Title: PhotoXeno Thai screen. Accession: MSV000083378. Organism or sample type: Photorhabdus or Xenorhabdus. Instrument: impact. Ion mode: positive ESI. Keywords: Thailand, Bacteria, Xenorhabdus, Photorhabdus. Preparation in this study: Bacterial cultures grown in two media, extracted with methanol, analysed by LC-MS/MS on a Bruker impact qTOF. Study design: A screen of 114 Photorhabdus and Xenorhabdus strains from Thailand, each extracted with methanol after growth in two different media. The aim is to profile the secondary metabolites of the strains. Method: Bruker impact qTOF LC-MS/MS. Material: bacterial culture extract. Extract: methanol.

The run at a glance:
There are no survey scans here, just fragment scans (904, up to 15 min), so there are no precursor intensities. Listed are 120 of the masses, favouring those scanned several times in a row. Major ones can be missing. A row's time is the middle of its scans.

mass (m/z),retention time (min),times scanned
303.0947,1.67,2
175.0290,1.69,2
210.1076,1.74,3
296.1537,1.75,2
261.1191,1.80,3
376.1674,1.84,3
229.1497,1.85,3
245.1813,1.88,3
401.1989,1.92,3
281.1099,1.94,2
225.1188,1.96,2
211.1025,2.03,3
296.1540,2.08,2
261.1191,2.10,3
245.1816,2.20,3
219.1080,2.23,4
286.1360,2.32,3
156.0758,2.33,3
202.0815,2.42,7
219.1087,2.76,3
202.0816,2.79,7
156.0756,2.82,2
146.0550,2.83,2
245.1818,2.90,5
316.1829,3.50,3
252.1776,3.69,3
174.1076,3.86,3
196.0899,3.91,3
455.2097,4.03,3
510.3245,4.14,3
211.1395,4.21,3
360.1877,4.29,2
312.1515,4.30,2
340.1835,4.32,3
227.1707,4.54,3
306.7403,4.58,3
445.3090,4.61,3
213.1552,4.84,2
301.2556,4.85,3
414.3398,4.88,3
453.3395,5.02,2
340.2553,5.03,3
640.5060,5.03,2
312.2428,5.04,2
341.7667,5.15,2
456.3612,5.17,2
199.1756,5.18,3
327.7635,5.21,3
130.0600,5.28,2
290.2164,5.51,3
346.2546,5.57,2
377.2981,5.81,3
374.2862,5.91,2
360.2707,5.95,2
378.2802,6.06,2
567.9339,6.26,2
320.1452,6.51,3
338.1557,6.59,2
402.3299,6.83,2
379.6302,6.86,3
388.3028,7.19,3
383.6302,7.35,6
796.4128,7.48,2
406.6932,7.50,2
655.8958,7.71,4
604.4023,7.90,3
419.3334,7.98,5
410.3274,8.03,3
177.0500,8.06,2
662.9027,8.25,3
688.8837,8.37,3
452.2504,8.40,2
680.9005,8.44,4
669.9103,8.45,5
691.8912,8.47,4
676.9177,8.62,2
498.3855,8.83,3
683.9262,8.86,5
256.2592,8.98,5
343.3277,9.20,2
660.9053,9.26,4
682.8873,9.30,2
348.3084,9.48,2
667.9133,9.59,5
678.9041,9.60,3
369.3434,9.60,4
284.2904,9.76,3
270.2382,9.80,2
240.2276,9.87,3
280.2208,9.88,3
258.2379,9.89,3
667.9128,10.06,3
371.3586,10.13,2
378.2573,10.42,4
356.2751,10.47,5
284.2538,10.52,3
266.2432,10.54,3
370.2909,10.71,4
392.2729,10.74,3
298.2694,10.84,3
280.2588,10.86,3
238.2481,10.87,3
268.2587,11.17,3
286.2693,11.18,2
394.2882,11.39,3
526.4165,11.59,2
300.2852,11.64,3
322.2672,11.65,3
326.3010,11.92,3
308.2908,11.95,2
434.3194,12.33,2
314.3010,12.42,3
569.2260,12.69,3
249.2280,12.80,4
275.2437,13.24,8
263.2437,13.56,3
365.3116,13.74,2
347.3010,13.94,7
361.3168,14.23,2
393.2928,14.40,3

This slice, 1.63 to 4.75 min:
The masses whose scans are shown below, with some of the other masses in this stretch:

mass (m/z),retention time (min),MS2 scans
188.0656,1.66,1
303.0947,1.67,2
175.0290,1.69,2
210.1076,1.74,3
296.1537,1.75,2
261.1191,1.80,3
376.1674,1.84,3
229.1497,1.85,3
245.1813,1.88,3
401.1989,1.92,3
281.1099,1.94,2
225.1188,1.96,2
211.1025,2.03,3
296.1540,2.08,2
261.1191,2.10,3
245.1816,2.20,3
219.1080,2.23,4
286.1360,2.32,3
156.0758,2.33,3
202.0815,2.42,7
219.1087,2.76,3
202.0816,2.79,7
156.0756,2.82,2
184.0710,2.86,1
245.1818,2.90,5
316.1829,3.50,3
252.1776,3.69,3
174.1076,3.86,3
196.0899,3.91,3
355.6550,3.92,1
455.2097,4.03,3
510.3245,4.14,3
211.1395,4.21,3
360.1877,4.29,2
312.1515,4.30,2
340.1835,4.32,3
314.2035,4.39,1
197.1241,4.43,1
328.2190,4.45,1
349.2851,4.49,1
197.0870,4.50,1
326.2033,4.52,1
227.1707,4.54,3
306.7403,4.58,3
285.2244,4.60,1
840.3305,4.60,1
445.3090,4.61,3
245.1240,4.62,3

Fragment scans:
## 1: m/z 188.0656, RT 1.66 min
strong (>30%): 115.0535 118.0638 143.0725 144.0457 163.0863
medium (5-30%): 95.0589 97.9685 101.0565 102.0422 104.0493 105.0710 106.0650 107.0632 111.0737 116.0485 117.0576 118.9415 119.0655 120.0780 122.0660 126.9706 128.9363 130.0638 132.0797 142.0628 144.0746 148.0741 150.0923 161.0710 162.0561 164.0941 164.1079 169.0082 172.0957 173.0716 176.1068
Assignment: Ion formula probably C9H11NNaO2+. Another ion of the same compound would help confirm this. Some main peaks are unassigned, so the spectrum may be mixed.

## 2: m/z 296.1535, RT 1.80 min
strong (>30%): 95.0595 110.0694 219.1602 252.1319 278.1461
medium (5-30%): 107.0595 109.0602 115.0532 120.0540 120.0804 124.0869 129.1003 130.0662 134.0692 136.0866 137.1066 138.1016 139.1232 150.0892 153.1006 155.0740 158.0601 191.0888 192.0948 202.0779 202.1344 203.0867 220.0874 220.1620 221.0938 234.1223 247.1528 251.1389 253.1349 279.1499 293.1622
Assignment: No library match. No formula scored well. By mass alone: 139.1232 C8H15N2+.

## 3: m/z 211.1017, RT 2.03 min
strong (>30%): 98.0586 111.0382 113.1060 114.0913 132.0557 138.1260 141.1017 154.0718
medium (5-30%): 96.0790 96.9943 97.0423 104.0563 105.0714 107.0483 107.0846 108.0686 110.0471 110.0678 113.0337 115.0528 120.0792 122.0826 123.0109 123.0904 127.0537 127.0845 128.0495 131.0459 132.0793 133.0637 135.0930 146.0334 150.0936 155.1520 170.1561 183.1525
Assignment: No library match. No formula scored well. By mass alone: 113.1060 C6H13N2+.

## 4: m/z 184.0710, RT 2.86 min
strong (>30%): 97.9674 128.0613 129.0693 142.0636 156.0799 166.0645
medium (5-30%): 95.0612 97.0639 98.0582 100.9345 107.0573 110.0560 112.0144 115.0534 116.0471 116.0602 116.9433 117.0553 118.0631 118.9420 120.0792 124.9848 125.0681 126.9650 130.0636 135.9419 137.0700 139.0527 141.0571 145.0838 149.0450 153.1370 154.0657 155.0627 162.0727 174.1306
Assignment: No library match. No formula scored well. By mass alone: 95.0612 C5H7N2+.

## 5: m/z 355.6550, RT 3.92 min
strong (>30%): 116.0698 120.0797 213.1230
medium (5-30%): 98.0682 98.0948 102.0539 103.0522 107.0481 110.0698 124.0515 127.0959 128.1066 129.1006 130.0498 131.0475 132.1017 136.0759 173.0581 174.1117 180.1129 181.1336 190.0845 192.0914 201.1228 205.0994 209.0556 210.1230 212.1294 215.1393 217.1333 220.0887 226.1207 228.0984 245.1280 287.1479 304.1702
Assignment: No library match. No formula scored well. By mass alone: 116.0698 C5H10NO2+, 102.0539 C4H8NO2+, 98.0948 C6H12N+.

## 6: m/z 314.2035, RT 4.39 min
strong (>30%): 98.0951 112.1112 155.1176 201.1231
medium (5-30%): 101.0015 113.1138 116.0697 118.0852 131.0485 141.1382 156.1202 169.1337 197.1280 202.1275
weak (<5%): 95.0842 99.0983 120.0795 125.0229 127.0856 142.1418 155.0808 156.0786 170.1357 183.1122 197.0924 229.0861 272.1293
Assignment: Ion C15H28N3O4+, likely [M+H]+ of C15H27N3O4; structure open. Class: Carboxylic acids and derivatives.
Peaks:
  98.0951 C6H12N+
  112.1112 C7H14N+
  116.0697 C5H10NO2+
  118.0852 C5H12NO2+
  131.0485 C9H7O+
  141.1382 C8H17N2+
  155.1176 C8H15N2O+
  169.1337 C9H17N2O+
  183.1122 C9H15N2O2+
  197.1280 C10H17N2O2+
  201.1231 C9H17N2O3+

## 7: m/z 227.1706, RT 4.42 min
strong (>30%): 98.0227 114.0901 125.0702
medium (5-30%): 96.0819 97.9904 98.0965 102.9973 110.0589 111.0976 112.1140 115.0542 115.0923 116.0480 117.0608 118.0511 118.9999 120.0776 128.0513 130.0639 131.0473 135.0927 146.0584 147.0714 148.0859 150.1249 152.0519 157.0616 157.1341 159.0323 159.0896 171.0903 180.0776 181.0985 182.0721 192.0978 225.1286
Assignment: The ion at 114.0901 would be the monomer if this is a proton-bound dimer. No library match. No formula scored well.

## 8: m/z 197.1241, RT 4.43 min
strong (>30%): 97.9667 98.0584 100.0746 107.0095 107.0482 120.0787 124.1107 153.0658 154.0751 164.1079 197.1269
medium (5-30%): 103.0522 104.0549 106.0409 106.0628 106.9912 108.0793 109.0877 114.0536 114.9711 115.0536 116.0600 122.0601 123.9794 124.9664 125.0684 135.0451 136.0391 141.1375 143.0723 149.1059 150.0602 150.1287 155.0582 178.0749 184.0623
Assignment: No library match. No formula scored well. Neutral losses: C3H9NO2 to 106.0628. By mass alone: 150.1287 C10H16N+, 141.1375 C8H17N2+.

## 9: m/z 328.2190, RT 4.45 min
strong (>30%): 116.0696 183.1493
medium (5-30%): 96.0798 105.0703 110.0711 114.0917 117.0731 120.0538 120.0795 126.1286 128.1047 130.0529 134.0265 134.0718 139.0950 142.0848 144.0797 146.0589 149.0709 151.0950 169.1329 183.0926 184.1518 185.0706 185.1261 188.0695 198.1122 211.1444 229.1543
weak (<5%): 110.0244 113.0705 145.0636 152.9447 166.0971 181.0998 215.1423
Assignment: Ion C16H30N3O4+, likely [M+H]+ of C16H29N3O4; structure open.
Peaks:
  96.0798 C6H10N+
  105.0703 C8H9+
  110.0244 C5H4NO2+
  110.0711 C5H8N3+
  113.0705 C5H9N2O+
  114.0917 C6H12NO+
  116.0696 C5H10NO2+
  120.0538 C6H6N3+
  120.0795 C8H10N+
  126.1286 C8H16N+
  128.1047 C7H14NO+
  142.0848 C7H12NO2+
  144.0797 C10H10N+
  145.0636 C10H9O+
  146.0589 C9H8NO+
  149.0709 C8H9N2O+
  151.0950 C6H15O4+
  166.0971 C8H12N3O+
  169.1329 C9H17N2O+
  181.0998 C14H13+
  183.1493 C10H19N2O+
  185.1261 C9H17N2O2+
  198.1122 C10H16NO3+
  211.1444 C11H19N2O2+
  215.1423 C15H19O+
  229.1543 C11H21N2O3+ loss of C5H9NO

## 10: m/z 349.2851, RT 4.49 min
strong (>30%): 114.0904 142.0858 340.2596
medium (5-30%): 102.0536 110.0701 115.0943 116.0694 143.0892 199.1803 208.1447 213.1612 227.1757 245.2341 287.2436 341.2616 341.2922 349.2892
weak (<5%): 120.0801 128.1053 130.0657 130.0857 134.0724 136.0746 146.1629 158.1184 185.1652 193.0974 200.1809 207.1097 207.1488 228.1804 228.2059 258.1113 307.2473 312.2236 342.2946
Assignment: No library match. No formula scored well. By mass alone: 116.0694 C5H10NO2+, 102.0536 C4H8NO2+.

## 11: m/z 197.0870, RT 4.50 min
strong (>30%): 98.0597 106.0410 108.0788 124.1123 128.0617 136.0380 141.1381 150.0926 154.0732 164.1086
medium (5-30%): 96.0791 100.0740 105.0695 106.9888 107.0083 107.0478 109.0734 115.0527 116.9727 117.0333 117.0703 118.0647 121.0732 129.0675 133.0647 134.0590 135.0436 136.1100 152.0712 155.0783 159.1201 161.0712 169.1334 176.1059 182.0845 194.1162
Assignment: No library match. No formula scored well. By mass alone: 124.1123 C8H14N+.

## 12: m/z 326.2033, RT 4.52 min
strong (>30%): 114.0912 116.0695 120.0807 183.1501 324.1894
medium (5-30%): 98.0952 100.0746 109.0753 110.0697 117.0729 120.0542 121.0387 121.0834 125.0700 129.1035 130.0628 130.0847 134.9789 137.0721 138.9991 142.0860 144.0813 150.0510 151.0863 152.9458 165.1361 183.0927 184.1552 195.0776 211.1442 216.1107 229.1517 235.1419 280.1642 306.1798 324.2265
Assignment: Ion C16H28N3O4+, likely [M+H]+ of C16H27N3O4; structure open.
Peaks:
  98.0952 C6H12N+
  100.0746 C5H10NO+
  109.0753 C6H9N2+
  110.0697 C5H8N3+
  114.0912 C6H12NO+
  116.0695 C5H10NO2+
  120.0542 C6H6N3+
  120.0807 C8H10N+
  121.0387 C6H5N2O+
  125.0700 C6H9N2O+
  130.0628 C9H8N+
  130.0847 C6H12NO2+
  142.0860 C7H12NO2+
  144.0813 C10H10N+
  150.0510 C3H8N3O4+
  151.0863 C8H11N2O+
  165.1361 C10H17N2+
  183.1501 C10H19N2O+
  211.1442 C11H19N2O2+
  229.1517 C11H21N2O3+ loss of C5H7NO
  235.1419 C13H19N2O2+ loss of C3H9NO2
  280.1642 C14H22N3O3+ loss of C2H6O

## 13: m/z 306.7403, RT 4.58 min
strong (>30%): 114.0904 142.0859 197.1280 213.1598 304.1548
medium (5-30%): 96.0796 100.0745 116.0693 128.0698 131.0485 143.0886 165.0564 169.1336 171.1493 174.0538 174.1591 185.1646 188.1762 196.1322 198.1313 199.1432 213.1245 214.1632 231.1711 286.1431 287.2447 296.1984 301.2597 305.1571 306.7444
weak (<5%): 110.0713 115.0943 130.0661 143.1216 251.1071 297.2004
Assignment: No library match. No formula scored well.

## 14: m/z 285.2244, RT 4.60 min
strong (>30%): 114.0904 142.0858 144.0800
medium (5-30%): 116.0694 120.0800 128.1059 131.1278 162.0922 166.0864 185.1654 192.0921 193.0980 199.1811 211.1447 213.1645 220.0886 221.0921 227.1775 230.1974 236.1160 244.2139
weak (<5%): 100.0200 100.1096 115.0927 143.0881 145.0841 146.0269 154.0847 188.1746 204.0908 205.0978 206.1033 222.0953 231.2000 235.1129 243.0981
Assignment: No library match. No formula scored well. By mass alone: 131.1278 C5H15N4+, 116.0694 C5H10NO2+.

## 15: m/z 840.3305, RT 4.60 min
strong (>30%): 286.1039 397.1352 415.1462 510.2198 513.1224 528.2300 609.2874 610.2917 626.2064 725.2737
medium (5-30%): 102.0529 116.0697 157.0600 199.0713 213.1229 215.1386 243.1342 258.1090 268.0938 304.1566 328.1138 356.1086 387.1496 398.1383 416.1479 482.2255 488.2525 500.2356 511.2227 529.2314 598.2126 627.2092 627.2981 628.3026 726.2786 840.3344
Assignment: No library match. No formula scored well. By mass alone: 116.0697 C5H10NO2+, 102.0529 C4H8NO2+.

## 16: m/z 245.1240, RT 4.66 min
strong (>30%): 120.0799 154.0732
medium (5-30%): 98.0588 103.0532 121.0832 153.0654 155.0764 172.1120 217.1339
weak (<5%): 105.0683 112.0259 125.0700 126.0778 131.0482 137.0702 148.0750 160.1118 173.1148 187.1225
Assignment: Likely cyclo(L-Phe-D-Pro), O=C1NC(Cc2ccccc2)C(=O)N2CCCC12 or a close isomer (C14H16N2O2, [M+H]+). Class: Carboxylic acids and derivatives.
Peaks:
  98.0588 C5H8NO+
  103.0532 C8H7+
  120.0799 C8H10N+
  125.0700 C6H9N2O+
  131.0482 C9H7O+
  148.0750 C9H10NO+ loss of C5H7NO
  153.0654 C7H9N2O2+ loss of C7H8
  160.1118 C11H14N+ loss of C3H3NO2
  172.1120 C12H14N+ loss of C2H3NO2
  217.1339 C13H17N2O+ loss of CO

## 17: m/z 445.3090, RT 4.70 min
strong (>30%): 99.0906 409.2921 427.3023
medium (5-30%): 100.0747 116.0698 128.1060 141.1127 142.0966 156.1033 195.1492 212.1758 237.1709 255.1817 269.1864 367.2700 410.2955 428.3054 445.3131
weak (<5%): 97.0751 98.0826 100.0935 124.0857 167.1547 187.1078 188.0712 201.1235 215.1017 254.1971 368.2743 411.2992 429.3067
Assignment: Ion formula probably C20H41N6O5+. Another ion of the same compound would help confirm this.
Peaks:
  99.0906 C5H11N2+
  100.0747 C5H10NO+
  116.0698 C5H10NO2+
  128.1060 C7H14NO+
  141.1127 C6H13N4+
  142.0966 C6H12N3O+
  167.1547 C10H19N2+
  195.1492 C11H19N2O+
  212.1758 C11H22N3O+
  367.2700 C19H35N4O3+ loss of CH6N2O2
  409.2921 C20H37N6O3+ loss of 2 H2O
  427.3023 C20H39N6O4+ loss of H2O
  445.3131 C20H41N6O5+ precursor

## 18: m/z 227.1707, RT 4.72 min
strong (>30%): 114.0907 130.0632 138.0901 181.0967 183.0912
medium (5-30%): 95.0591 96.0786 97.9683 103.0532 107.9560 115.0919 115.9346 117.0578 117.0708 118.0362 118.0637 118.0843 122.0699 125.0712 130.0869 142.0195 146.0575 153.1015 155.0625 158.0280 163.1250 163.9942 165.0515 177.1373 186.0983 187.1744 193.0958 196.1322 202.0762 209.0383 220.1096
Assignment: The ion at 114.0907 would be the monomer if this is a proton-bound dimer. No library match. No formula scored well. By mass alone: 118.0843 C5H12NO2+.

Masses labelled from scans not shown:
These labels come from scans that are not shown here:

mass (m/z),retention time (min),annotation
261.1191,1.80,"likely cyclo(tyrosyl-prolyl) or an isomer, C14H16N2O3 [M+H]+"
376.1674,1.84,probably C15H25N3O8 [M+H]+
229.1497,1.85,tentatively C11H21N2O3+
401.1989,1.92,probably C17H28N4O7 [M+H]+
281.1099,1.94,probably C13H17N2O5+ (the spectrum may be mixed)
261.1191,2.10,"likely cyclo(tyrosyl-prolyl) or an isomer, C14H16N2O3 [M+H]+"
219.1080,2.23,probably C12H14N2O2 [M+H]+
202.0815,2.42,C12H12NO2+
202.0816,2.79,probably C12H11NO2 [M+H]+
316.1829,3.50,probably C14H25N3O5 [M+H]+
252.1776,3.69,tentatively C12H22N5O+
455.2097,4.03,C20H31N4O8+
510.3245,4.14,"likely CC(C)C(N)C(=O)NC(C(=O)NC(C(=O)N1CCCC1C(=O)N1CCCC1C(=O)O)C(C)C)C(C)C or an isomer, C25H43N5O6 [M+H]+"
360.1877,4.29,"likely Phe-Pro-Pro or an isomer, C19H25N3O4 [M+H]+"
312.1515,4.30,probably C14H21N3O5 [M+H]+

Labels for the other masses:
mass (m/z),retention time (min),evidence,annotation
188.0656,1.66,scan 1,tentatively C9H11NNaO2+ (the spectrum may be mixed)
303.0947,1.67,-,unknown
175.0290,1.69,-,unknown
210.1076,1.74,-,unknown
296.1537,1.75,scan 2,unknown
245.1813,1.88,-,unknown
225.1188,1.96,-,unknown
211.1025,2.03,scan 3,unknown
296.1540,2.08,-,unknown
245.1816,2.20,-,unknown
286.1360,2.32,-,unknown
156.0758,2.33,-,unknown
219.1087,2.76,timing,probably [M+NH4]+ of the molecule that gives 202.0816 (C12H11NO2)
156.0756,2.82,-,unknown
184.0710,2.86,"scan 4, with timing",probably [M+H-H2O]+ of the molecule that gives 202.0816 (C12H11NO2)
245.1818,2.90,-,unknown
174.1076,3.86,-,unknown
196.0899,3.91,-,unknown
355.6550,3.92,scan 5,unknown
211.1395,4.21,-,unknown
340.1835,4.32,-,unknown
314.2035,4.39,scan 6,probably C15H27N3O4 [M+H]+
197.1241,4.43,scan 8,unknown
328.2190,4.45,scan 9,probably C16H29N3O4 [M+H]+
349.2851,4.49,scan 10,unknown
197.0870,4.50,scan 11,unknown
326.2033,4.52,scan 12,probably C16H27N3O4 [M+H]+
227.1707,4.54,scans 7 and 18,unknown
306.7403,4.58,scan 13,unknown
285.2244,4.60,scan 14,unknown
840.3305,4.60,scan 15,unknown
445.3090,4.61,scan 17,tentatively C20H41N6O5+
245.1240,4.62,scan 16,"likely cyclo(L-Phe-D-Pro) or an isomer, C14H16N2O2 [M+H]+"

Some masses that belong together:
- At 2.79 min, 3 masses probably come from one molecule, C12H11NO2: 202.0816 [M+H]+, 219.1087 [M+NH4]+ and 184.0710 [M+H-H2O]+.